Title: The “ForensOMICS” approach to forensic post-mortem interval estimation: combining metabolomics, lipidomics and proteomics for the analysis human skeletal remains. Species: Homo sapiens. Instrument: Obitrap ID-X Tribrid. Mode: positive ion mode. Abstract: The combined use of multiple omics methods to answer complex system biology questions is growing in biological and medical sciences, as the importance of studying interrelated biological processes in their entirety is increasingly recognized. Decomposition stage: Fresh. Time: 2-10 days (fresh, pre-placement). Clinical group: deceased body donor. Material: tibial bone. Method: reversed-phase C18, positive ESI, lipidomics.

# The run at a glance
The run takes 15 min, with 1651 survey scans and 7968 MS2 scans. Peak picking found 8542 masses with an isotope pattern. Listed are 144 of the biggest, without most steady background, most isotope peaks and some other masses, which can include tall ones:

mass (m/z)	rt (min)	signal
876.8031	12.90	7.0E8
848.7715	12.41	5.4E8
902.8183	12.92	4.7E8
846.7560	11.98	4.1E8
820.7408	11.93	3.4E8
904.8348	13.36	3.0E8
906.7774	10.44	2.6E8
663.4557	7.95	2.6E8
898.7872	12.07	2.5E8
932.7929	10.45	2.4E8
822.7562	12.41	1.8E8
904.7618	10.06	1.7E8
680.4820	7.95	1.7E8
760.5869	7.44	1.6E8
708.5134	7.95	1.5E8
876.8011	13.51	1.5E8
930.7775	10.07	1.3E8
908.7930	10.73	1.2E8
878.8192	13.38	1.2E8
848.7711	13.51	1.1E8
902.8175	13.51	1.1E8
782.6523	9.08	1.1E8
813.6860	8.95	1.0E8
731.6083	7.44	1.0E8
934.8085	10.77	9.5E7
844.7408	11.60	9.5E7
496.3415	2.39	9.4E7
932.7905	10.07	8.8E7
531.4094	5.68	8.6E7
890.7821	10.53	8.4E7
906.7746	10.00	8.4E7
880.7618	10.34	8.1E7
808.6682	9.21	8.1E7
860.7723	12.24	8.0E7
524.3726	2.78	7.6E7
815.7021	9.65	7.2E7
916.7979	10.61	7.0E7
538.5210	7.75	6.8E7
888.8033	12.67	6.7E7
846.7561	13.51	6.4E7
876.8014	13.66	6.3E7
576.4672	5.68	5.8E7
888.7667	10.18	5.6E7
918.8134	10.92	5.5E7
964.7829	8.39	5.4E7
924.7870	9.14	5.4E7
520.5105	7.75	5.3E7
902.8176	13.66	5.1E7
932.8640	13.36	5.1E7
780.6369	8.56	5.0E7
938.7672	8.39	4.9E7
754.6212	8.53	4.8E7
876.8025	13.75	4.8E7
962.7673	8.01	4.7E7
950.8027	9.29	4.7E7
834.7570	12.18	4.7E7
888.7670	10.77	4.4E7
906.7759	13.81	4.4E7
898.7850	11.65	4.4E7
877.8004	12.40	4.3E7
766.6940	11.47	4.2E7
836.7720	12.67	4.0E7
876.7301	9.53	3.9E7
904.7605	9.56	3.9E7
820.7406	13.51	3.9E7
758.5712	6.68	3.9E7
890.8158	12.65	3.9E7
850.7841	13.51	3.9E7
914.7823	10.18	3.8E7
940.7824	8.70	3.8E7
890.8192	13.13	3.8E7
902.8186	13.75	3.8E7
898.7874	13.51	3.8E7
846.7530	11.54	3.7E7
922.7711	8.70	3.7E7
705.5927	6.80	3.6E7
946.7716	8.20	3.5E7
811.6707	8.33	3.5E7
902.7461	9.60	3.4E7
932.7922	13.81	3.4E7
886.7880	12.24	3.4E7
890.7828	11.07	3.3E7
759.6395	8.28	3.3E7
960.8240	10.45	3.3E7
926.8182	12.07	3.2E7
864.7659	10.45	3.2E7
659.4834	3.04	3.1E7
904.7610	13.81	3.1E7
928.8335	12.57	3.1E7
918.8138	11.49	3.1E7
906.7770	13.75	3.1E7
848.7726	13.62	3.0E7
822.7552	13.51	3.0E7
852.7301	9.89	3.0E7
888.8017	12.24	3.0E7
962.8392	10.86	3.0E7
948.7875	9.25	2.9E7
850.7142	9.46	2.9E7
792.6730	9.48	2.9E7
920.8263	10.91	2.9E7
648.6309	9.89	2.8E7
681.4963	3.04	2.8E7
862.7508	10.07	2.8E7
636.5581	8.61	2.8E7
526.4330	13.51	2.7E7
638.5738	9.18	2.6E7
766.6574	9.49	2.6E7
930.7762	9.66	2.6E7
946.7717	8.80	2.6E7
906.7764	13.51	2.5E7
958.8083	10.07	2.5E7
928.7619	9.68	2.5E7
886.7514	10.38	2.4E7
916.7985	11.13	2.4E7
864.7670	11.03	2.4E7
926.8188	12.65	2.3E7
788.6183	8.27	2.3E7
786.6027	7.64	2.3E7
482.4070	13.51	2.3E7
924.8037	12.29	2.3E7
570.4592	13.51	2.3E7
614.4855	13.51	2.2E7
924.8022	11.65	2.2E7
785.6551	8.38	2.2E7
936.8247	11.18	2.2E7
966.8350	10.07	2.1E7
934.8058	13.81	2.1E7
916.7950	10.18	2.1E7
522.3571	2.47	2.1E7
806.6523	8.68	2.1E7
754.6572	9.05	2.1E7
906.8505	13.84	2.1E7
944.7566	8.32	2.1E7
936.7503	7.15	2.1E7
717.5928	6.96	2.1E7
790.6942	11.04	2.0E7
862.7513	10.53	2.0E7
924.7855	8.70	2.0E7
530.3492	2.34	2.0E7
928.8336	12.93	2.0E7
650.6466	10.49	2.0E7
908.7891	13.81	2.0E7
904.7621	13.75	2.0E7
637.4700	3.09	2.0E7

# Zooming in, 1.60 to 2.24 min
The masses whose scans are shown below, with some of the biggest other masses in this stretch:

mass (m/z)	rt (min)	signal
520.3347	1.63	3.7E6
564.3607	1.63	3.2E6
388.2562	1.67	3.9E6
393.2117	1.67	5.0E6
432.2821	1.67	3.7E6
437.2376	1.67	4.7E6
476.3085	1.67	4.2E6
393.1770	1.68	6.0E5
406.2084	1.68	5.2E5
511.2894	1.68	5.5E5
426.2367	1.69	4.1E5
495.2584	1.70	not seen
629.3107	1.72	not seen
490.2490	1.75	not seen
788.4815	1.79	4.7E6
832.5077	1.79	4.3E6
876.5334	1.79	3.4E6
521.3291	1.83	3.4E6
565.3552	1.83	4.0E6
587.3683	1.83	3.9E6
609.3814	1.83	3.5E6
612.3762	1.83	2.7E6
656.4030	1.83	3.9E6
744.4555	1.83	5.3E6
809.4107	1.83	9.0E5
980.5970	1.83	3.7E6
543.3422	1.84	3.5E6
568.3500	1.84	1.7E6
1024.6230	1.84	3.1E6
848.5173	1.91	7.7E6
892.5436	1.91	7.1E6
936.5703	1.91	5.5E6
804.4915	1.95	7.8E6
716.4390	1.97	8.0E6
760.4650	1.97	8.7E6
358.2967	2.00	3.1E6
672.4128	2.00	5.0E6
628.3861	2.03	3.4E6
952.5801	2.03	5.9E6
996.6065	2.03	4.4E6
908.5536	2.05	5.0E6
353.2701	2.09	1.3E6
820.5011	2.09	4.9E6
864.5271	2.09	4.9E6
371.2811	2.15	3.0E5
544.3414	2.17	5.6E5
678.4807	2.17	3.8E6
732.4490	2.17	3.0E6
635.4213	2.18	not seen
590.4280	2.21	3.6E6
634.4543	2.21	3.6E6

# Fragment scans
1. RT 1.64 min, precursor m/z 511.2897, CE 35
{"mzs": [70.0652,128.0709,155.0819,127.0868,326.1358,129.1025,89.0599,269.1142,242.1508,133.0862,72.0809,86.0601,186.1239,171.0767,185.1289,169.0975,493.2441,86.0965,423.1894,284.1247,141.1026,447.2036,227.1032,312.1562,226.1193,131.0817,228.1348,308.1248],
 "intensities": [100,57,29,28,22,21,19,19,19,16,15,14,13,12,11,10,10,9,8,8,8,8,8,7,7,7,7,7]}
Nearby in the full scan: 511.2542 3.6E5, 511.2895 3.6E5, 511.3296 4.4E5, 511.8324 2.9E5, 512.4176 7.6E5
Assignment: Low-mass fragments fit 171.0767 C7H11N2O3+, 169.0975 C8H13N2O2+, 155.0819 C7H11N2O2+, 141.1026 C7H13N2O+, 133.0862 C6H13O3+, 131.0817 C5H11N2O2+, 129.1025 C6H13N2O+, 128.0709 C6H10NO2+, 127.0868 C6H11N2O+, 89.0599 C4H9O2+, 86.0965 C5H12N+, 86.0601 C4H8NO+, 72.0809 C4H10N+, 70.0652 C4H8N+. Possible markers: 133.0862 (polyethylene glycol unit), 89.0599 (polyethylene glycol unit), 70.0652 (proline immonium). No formula scored well. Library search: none. The spectrum may be mixed.

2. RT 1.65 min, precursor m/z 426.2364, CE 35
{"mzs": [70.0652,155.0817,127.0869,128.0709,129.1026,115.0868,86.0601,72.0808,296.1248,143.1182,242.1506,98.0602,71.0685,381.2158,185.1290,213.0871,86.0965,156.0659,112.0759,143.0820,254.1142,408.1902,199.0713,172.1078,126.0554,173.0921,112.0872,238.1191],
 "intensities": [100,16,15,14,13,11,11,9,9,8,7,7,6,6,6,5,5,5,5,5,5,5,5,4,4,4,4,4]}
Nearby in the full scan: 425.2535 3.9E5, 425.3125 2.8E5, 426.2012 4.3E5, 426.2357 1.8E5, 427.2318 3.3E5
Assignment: Low-mass fragments fit 155.0817 C7H11N2O2+, 143.1182 C7H15N2O+, 129.1026 C6H13N2O+, 128.0709 C6H10NO2+, 127.0869 C6H11N2O+, 115.0868 C5H11N2O+, 98.0602 C5H8NO+, 86.0965 C5H12N+, 86.0601 C4H8NO+, 72.0808 C4H10N+, 70.0652 C4H8N+. Possible markers: 70.0652 (proline immonium). Tentative formulas, best first: C19H32N5O6+, score 0.08. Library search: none. The spectrum may be mixed.

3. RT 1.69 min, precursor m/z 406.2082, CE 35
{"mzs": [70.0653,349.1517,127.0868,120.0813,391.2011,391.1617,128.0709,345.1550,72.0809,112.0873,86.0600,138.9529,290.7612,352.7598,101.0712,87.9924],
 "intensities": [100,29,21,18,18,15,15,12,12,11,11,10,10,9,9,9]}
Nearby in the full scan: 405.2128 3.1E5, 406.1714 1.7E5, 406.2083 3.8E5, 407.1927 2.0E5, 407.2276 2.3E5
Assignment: Low-mass fragments fit 128.0709 C6H10NO2+, 127.0868 C6H11N2O+, 120.0813 C8H10N+, 112.0873 C5H10N3+, 101.0712 C4H9N2O+, 86.0600 C4H8NO+, 72.0809 C4H10N+, 70.0653 C4H8N+. Possible markers: 120.0813 (phenylalanine immonium), 70.0653 (proline immonium). No formula scored well. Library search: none.

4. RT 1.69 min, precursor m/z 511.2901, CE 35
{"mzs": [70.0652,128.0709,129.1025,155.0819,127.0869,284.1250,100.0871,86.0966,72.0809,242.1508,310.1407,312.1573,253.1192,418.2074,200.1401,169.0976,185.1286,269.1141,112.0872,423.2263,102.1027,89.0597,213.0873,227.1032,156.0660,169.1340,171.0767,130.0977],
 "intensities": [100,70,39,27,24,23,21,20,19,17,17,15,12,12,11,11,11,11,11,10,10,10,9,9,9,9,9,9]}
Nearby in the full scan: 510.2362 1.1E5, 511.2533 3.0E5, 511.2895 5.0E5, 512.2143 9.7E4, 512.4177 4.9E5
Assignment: Low-mass fragments fit 171.0767 C7H11N2O3+, 169.1340 C9H17N2O+, 169.0976 C8H13N2O2+, 156.0660 C7H10NO3+, 155.0819 C7H11N2O2+, 130.0977 C5H12N3O+, 129.1025 C6H13N2O+, 128.0709 C6H10NO2+, 127.0869 C6H11N2O+, 112.0872 C5H10N3+, 102.1027 C4H12N3+, 100.0871 C4H10N3+, 89.0597 C4H9O2+, 86.0966 C5H12N+, 72.0809 C4H10N+, 70.0652 C4H8N+. Possible markers: 86.0966 (leucine or isoleucine immonium), 70.0652 (proline immonium). No formula scored well. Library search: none.

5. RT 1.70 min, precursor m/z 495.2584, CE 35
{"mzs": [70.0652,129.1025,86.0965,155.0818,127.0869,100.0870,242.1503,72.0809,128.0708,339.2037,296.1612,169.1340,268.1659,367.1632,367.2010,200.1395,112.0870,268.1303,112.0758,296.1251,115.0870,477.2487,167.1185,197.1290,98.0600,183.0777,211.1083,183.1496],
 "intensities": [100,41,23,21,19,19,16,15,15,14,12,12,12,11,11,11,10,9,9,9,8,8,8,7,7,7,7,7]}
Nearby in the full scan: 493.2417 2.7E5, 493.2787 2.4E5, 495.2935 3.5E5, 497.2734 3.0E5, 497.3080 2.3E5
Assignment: Low-mass fragments fit 169.1340 C9H17N2O+, 167.1185 C9H15N2O+, 155.0818 C7H11N2O2+, 129.1025 C6H13N2O+, 128.0708 C6H10NO2+, 127.0869 C6H11N2O+, 115.0870 C5H11N2O+, 112.0870 C5H10N3+, 112.0758 C6H10NO+, 100.0870 C4H10N3+, 98.0600 C5H8NO+, 86.0965 C5H12N+, 72.0809 C4H10N+, 70.0652 C4H8N+. Possible markers: 86.0965 (leucine or isoleucine immonium), 70.0652 (proline immonium). Tentative formulas, best first: C22H35N6O7+, score 0.09. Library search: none.

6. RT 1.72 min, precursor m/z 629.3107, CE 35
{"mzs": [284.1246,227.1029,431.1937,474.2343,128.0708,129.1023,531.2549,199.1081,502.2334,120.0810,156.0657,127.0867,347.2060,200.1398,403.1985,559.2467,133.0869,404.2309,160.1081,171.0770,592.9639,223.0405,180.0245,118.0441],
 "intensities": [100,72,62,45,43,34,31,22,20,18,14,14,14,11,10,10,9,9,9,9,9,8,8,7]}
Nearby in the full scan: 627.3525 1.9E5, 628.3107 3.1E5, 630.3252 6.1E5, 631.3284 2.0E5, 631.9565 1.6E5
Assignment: Low-mass fragments fit 171.0770 C7H11N2O3+, 160.1081 C6H14N3O2+, 156.0657 C7H10NO3+, 129.1023 C6H13N2O+, 128.0708 C6H10NO2+, 127.0867 C6H11N2O+, 120.0810 C8H10N+. Possible markers: 120.0810 (phenylalanine immonium). No formula scored well. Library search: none.

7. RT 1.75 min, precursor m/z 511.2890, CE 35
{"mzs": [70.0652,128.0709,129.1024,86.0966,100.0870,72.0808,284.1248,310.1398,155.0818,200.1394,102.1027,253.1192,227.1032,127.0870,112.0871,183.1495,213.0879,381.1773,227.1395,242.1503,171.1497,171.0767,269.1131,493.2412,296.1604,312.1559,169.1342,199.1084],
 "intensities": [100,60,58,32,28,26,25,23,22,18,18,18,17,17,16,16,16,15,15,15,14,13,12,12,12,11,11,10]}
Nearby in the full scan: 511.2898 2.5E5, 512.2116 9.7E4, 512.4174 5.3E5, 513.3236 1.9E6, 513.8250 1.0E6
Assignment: Low-mass fragments fit 171.1497 C9H19N2O+, 171.0767 C7H11N2O3+, 169.1342 C9H17N2O+, 155.0818 C7H11N2O2+, 129.1024 C6H13N2O+, 128.0709 C6H10NO2+, 127.0870 C6H11N2O+, 112.0871 C5H10N3+, 102.1027 C4H12N3+, 100.0870 C4H10N3+, 86.0966 C5H12N+, 72.0808 C4H10N+, 70.0652 C4H8N+. Possible markers: 86.0966 (leucine or isoleucine immonium), 70.0652 (proline immonium). Tentative formulas, best first: C23H39N6O7+, score 0.22. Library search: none.

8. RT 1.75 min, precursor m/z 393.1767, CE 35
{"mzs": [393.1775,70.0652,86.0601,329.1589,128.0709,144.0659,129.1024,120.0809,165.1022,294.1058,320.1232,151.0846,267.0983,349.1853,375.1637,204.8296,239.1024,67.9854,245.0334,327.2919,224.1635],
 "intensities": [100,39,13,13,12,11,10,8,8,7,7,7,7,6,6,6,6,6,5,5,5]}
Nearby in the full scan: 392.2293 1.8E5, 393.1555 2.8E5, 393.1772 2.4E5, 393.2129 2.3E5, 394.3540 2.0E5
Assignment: Ion formula probably C18H25N4O6+. This scan alone may not settle the call. The spectrum may be mixed.
Assigned peaks:
70.0652 = C4H8N+
86.0601 = C4H8NO+
120.0809 = C8H10N+
128.0709 = C6H10NO2+
129.1024 = C6H13N2O+
144.0659 = C6H10NO3+
165.1022 = C9H13N2O+
224.1635 = C11H20N4O+•
239.1024 = C11H15N2O4+ loss of C7H10N2O2
267.0983 = C12H15N2O5+ loss of C6H10N2O
320.1232 = C15H18N3O5+ loss of C3H7NO
329.1589 = C14H23N3O6+•
393.1775 = C18H25N4O6+ (precursor)

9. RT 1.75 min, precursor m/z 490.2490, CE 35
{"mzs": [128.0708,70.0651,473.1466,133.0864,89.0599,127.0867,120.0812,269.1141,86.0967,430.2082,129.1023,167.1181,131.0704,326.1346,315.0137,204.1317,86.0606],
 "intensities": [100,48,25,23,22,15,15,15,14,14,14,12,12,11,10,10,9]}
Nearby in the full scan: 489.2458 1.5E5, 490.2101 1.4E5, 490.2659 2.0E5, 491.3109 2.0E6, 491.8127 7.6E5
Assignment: Low-mass fragments fit 167.1181 C9H15N2O+, 133.0864 C6H13O3+, 131.0704 C6H11O3+, 129.1023 C6H13N2O+, 128.0708 C6H10NO2+, 127.0867 C6H11N2O+, 120.0812 C8H10N+, 89.0599 C4H9O2+, 86.0967 C5H12N+, 86.0606 C4H8NO+, 70.0651 C4H8N+. Possible markers: 133.0864 (polyethylene glycol unit), 89.0599 (polyethylene glycol unit), 70.0651 (proline immonium). No formula scored well. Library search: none.

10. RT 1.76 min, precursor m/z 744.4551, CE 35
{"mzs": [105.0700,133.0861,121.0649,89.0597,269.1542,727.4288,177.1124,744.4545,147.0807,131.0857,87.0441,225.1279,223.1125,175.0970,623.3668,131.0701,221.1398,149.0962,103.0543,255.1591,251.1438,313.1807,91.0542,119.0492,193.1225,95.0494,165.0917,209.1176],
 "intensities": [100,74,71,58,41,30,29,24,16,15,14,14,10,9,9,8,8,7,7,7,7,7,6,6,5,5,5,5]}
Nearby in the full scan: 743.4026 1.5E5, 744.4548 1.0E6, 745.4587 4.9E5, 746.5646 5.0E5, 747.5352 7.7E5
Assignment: Likely formula C38H62O13 ([M+NH4]+, ion C38H66NO13+).
Assigned peaks:
87.0441 = C4H7O2+
89.0597 = C4H9O2+
91.0542 = C7H7+
95.0494 = C6H7O+
103.0543 = C8H7+
105.0700 = C8H9+
119.0492 = C8H7O+
121.0649 = C8H9O+
131.0701 = C6H11O3+
131.0857 = C10H11+
133.0861 = C6H13O3+
147.0807 = C10H11O+
149.0962 = C10H13O+
165.0917 = C10H13O2+
175.0970 = C8H15O4+
177.1124 = C8H17O4+
193.1225 = C12H17O2+
209.1176 = C12H17O3+
223.1125 = C16H15O+
225.1279 = C16H17O+
251.1438 = C18H19O+
255.1591 = C14H23O4+
269.1542 = C18H21O2+
313.1807 = C20H25O3+
727.4288 = C38H63O13+ loss of NH3
744.4545 = C38H66NO13+ (precursor)

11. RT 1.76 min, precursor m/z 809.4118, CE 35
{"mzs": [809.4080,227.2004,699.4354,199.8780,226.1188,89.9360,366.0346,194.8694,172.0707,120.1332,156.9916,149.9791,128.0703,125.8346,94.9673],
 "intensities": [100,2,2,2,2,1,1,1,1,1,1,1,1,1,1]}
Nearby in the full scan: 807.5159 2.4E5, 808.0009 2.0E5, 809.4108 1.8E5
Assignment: Ion formula probably C40H66KO14+. This ion alone may not settle the call.

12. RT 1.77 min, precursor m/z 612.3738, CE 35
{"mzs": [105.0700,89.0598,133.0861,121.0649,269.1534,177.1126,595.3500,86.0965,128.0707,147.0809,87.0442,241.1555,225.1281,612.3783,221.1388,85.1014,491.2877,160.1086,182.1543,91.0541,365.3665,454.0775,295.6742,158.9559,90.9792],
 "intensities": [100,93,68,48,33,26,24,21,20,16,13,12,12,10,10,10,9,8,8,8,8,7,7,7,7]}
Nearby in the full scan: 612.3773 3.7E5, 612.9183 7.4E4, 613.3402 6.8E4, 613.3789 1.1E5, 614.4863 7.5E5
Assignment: The ion is C32H54NO10+.
Assigned peaks:
85.1014 = C6H13+
87.0442 = C4H7O2+
89.0598 = C4H9O2+
91.0541 = C7H7+
105.0700 = C8H9+
121.0649 = C8H9O+
133.0861 = C6H13O3+
147.0809 = C10H11O+
177.1126 = C8H17O4+
182.1543 = C11H20NO+
221.1388 = C10H21O5+
225.1281 = C16H17O+
269.1534 = C18H21O2+
595.3500 = C32H51O10+ loss of NH3
612.3783 = C32H54NO10+ (precursor)

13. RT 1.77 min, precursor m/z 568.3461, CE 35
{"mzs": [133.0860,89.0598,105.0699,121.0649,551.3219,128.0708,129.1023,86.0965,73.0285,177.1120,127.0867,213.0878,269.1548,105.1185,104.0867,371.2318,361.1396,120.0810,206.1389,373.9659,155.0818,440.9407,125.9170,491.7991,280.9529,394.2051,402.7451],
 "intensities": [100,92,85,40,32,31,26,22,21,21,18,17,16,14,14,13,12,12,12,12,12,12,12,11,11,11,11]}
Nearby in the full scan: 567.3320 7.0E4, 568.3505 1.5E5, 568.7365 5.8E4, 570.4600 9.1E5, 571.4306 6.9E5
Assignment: The ion is C30H50NO9+.
Assigned peaks:
73.0285 = C3H5O2+
89.0598 = C4H9O2+
105.0699 = C8H9+
121.0649 = C8H9O+
133.0860 = C6H13O3+
177.1120 = C8H17O4+
206.1389 = C9H20NO4+
269.1548 = C18H21O2+
371.2318 = C19H33NO6+•
551.3219 = C30H47O9+ loss of NH3

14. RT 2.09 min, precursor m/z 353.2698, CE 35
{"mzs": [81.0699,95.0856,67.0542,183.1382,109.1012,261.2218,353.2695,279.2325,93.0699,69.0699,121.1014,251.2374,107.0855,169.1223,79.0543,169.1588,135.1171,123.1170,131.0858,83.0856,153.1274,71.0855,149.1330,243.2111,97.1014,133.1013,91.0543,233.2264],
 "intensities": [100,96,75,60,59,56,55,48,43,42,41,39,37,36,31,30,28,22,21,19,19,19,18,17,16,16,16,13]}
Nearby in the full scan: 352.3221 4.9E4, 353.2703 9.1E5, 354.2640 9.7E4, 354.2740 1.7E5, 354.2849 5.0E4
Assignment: The ion is C21H37O4+.
Assigned peaks:
67.0542 = C5H7+
69.0699 = C5H9+
71.0855 = C5H11+
79.0543 = C6H7+
81.0699 = C6H9+
83.0856 = C6H11+
91.0543 = C7H7+
93.0699 = C7H9+
95.0856 = C7H11+
97.1014 = C7H13+
107.0855 = C8H11+
109.1012 = C8H13+
123.1170 = C9H15+
131.0858 = C10H11+
133.1013 = C10H13+
149.1330 = C11H17+
153.1274 = C10H17O+
169.1223 = C10H17O2+ loss of C11H20O2
169.1588 = C11H21O+ loss of C10H16O3
183.1382 = C11H19O2+ loss of C10H18O2
233.2264 = C17H29+ loss of C4H8O4
243.2111 = C18H27+
251.2374 = C17H31O+ loss of C4H6O3
261.2218 = C18H29O+ loss of C3H8O3
279.2325 = C18H31O2+ loss of C3H6O2
353.2695 = C21H37O4+ (precursor)

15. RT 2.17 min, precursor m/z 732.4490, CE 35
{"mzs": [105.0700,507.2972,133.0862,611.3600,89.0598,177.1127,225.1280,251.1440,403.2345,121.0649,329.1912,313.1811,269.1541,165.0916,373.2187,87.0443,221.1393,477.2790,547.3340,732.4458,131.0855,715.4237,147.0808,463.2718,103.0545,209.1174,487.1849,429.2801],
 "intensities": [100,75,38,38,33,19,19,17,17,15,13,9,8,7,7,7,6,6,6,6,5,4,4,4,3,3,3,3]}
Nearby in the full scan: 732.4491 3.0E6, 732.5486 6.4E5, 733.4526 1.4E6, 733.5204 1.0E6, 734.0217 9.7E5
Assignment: Low-mass fragments fit 165.0916 C10H13O2+, 133.0862 C6H13O3+, 121.0649 C8H9O+, 105.0700 C8H9+, 89.0598 C4H9O2+, 87.0443 C4H7O2+. Possible markers: 133.0862 (polyethylene glycol unit), 89.0598 (polyethylene glycol unit). No formula scored well. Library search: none.

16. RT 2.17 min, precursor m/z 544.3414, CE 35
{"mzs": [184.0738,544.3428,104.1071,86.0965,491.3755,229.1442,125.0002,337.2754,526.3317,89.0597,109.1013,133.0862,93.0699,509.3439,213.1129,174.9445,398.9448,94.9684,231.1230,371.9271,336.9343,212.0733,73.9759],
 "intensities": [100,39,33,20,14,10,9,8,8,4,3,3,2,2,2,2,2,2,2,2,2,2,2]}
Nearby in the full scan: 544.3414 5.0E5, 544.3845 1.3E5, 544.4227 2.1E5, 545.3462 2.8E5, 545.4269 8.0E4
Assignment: [M+H]+ of LPC 20:4, C28H50NO7P (rule-based lipid annotation).
Assigned peaks:
86.0965 = C5H12N+
104.1071 = C5H14NO+
125.0002 = C2H6O4P+
184.0738 = C5H15NO4P+
229.1442 = C12H21O4+
337.2754 = C21H37O3+
526.3317 = C28H49NO6P+ loss of H2O
544.3428 = C28H51NO7P+ (precursor)

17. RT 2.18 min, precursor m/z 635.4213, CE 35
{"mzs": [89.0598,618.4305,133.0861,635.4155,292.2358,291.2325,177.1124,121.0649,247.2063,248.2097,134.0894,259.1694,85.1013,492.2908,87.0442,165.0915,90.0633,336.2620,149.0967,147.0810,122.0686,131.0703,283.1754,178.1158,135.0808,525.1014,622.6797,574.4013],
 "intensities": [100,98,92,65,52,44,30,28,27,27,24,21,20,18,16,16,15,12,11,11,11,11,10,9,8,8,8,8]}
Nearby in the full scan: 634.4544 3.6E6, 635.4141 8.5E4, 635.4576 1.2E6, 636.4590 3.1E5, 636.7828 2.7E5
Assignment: Low-mass fragments fit 165.0915 C10H13O2+, 149.0967 C10H13O+, 135.0808 C9H11O+, 133.0861 C6H13O3+, 131.0703 C6H11O3+, 121.0649 C8H9O+, 89.0598 C4H9O2+, 87.0442 C4H7O2+, 85.1013 C6H13+. Possible markers: 133.0861 (polyethylene glycol unit), 89.0598 (polyethylene glycol unit). No formula scored well. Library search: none.

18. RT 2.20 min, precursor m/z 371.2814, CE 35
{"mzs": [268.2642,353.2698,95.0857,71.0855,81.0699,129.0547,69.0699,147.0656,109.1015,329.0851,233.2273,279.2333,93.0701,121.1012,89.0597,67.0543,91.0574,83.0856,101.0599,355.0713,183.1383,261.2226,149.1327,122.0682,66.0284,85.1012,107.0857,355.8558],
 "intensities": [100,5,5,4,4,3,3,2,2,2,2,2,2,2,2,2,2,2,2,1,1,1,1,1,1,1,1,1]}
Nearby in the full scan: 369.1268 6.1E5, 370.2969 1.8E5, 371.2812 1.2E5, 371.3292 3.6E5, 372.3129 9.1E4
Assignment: Ion formula probably C21H39O5+. This ion alone may not settle the call. Much of the strong signal is not assigned to this ion. The spectrum may be mixed.

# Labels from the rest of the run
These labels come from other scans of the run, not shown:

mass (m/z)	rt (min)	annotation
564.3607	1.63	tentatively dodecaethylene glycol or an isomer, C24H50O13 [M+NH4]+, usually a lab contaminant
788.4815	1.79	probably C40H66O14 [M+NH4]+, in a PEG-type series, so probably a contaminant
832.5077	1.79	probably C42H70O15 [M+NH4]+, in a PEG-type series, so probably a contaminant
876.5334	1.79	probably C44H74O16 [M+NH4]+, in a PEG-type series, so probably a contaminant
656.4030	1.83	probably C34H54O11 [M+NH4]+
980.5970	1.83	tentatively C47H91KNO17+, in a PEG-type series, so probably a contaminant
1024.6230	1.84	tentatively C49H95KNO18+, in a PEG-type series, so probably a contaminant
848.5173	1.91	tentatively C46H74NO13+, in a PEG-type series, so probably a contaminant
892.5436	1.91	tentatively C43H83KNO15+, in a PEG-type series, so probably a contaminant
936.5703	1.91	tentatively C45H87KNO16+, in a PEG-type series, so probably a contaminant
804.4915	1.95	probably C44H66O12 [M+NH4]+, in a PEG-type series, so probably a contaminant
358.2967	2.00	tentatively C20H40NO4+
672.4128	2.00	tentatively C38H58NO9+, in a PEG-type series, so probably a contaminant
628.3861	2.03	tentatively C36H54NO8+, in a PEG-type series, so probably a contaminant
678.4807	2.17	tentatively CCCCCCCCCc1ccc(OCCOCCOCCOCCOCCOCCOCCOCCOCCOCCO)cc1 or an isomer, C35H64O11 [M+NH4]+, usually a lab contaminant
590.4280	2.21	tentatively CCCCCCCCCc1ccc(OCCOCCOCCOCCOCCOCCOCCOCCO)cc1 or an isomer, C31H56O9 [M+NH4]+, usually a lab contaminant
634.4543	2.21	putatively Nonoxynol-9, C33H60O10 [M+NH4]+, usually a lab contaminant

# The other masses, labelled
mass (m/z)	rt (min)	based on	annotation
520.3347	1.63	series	probably an ethoxylated polymer, in a series 44.026 Da apart in neutral mass
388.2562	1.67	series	probably an ethoxylated polymer, in a series 44.026 Da apart in neutral mass
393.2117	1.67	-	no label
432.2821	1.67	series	probably an ethoxylated polymer, in a series 44.026 Da apart in neutral mass
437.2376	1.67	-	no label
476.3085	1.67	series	probably an ethoxylated polymer, in a series 44.026 Da apart in neutral mass
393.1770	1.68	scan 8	tentatively C18H25N4O6+ (the spectrum may be mixed)
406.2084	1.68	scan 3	no label
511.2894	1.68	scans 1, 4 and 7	no label
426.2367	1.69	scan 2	no label
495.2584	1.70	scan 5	no label
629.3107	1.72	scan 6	no label
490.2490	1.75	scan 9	no label
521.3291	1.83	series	probably an ethoxylated polymer, in a series 44.026 Da apart in neutral mass
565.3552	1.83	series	probably an ethoxylated polymer, in a series 44.026 Da apart in neutral mass
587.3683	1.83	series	probably an ethoxylated polymer, in a series 44.026 Da apart in neutral mass
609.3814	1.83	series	probably an ethoxylated polymer, in a series 44.026 Da apart in neutral mass
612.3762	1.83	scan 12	C32H54NO10+
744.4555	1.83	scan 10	probably C38H62O13 [M+NH4]+, in a PEG-type series, so probably a contaminant
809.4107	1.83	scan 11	tentatively C40H66KO14+
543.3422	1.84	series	probably an ethoxylated polymer, in a series 44.026 Da apart in neutral mass
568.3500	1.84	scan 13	C30H50NO9+
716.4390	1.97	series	probably an ethoxylated polymer, in a series 44.026 Da apart in neutral mass
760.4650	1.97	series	probably an ethoxylated polymer, in a series 44.026 Da apart in neutral mass
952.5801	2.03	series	probably an ethoxylated polymer, in a series 44.026 Da apart in neutral mass
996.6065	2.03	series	probably an ethoxylated polymer, in a series 44.026 Da apart in neutral mass
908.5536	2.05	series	probably an ethoxylated polymer, in a series 44.026 Da apart in neutral mass
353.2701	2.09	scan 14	C21H37O4+
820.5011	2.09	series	probably an ethoxylated polymer, in a series 44.026 Da apart in neutral mass
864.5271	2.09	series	probably an ethoxylated polymer, in a series 44.026 Da apart in neutral mass
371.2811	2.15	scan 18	tentatively C21H39O5+ (the spectrum may be mixed)
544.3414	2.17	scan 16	LPC 20:4, C28H50NO7P [M+H]+
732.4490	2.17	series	probably an ethoxylated polymer, in a series 44.026 Da apart in neutral mass
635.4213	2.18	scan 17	no label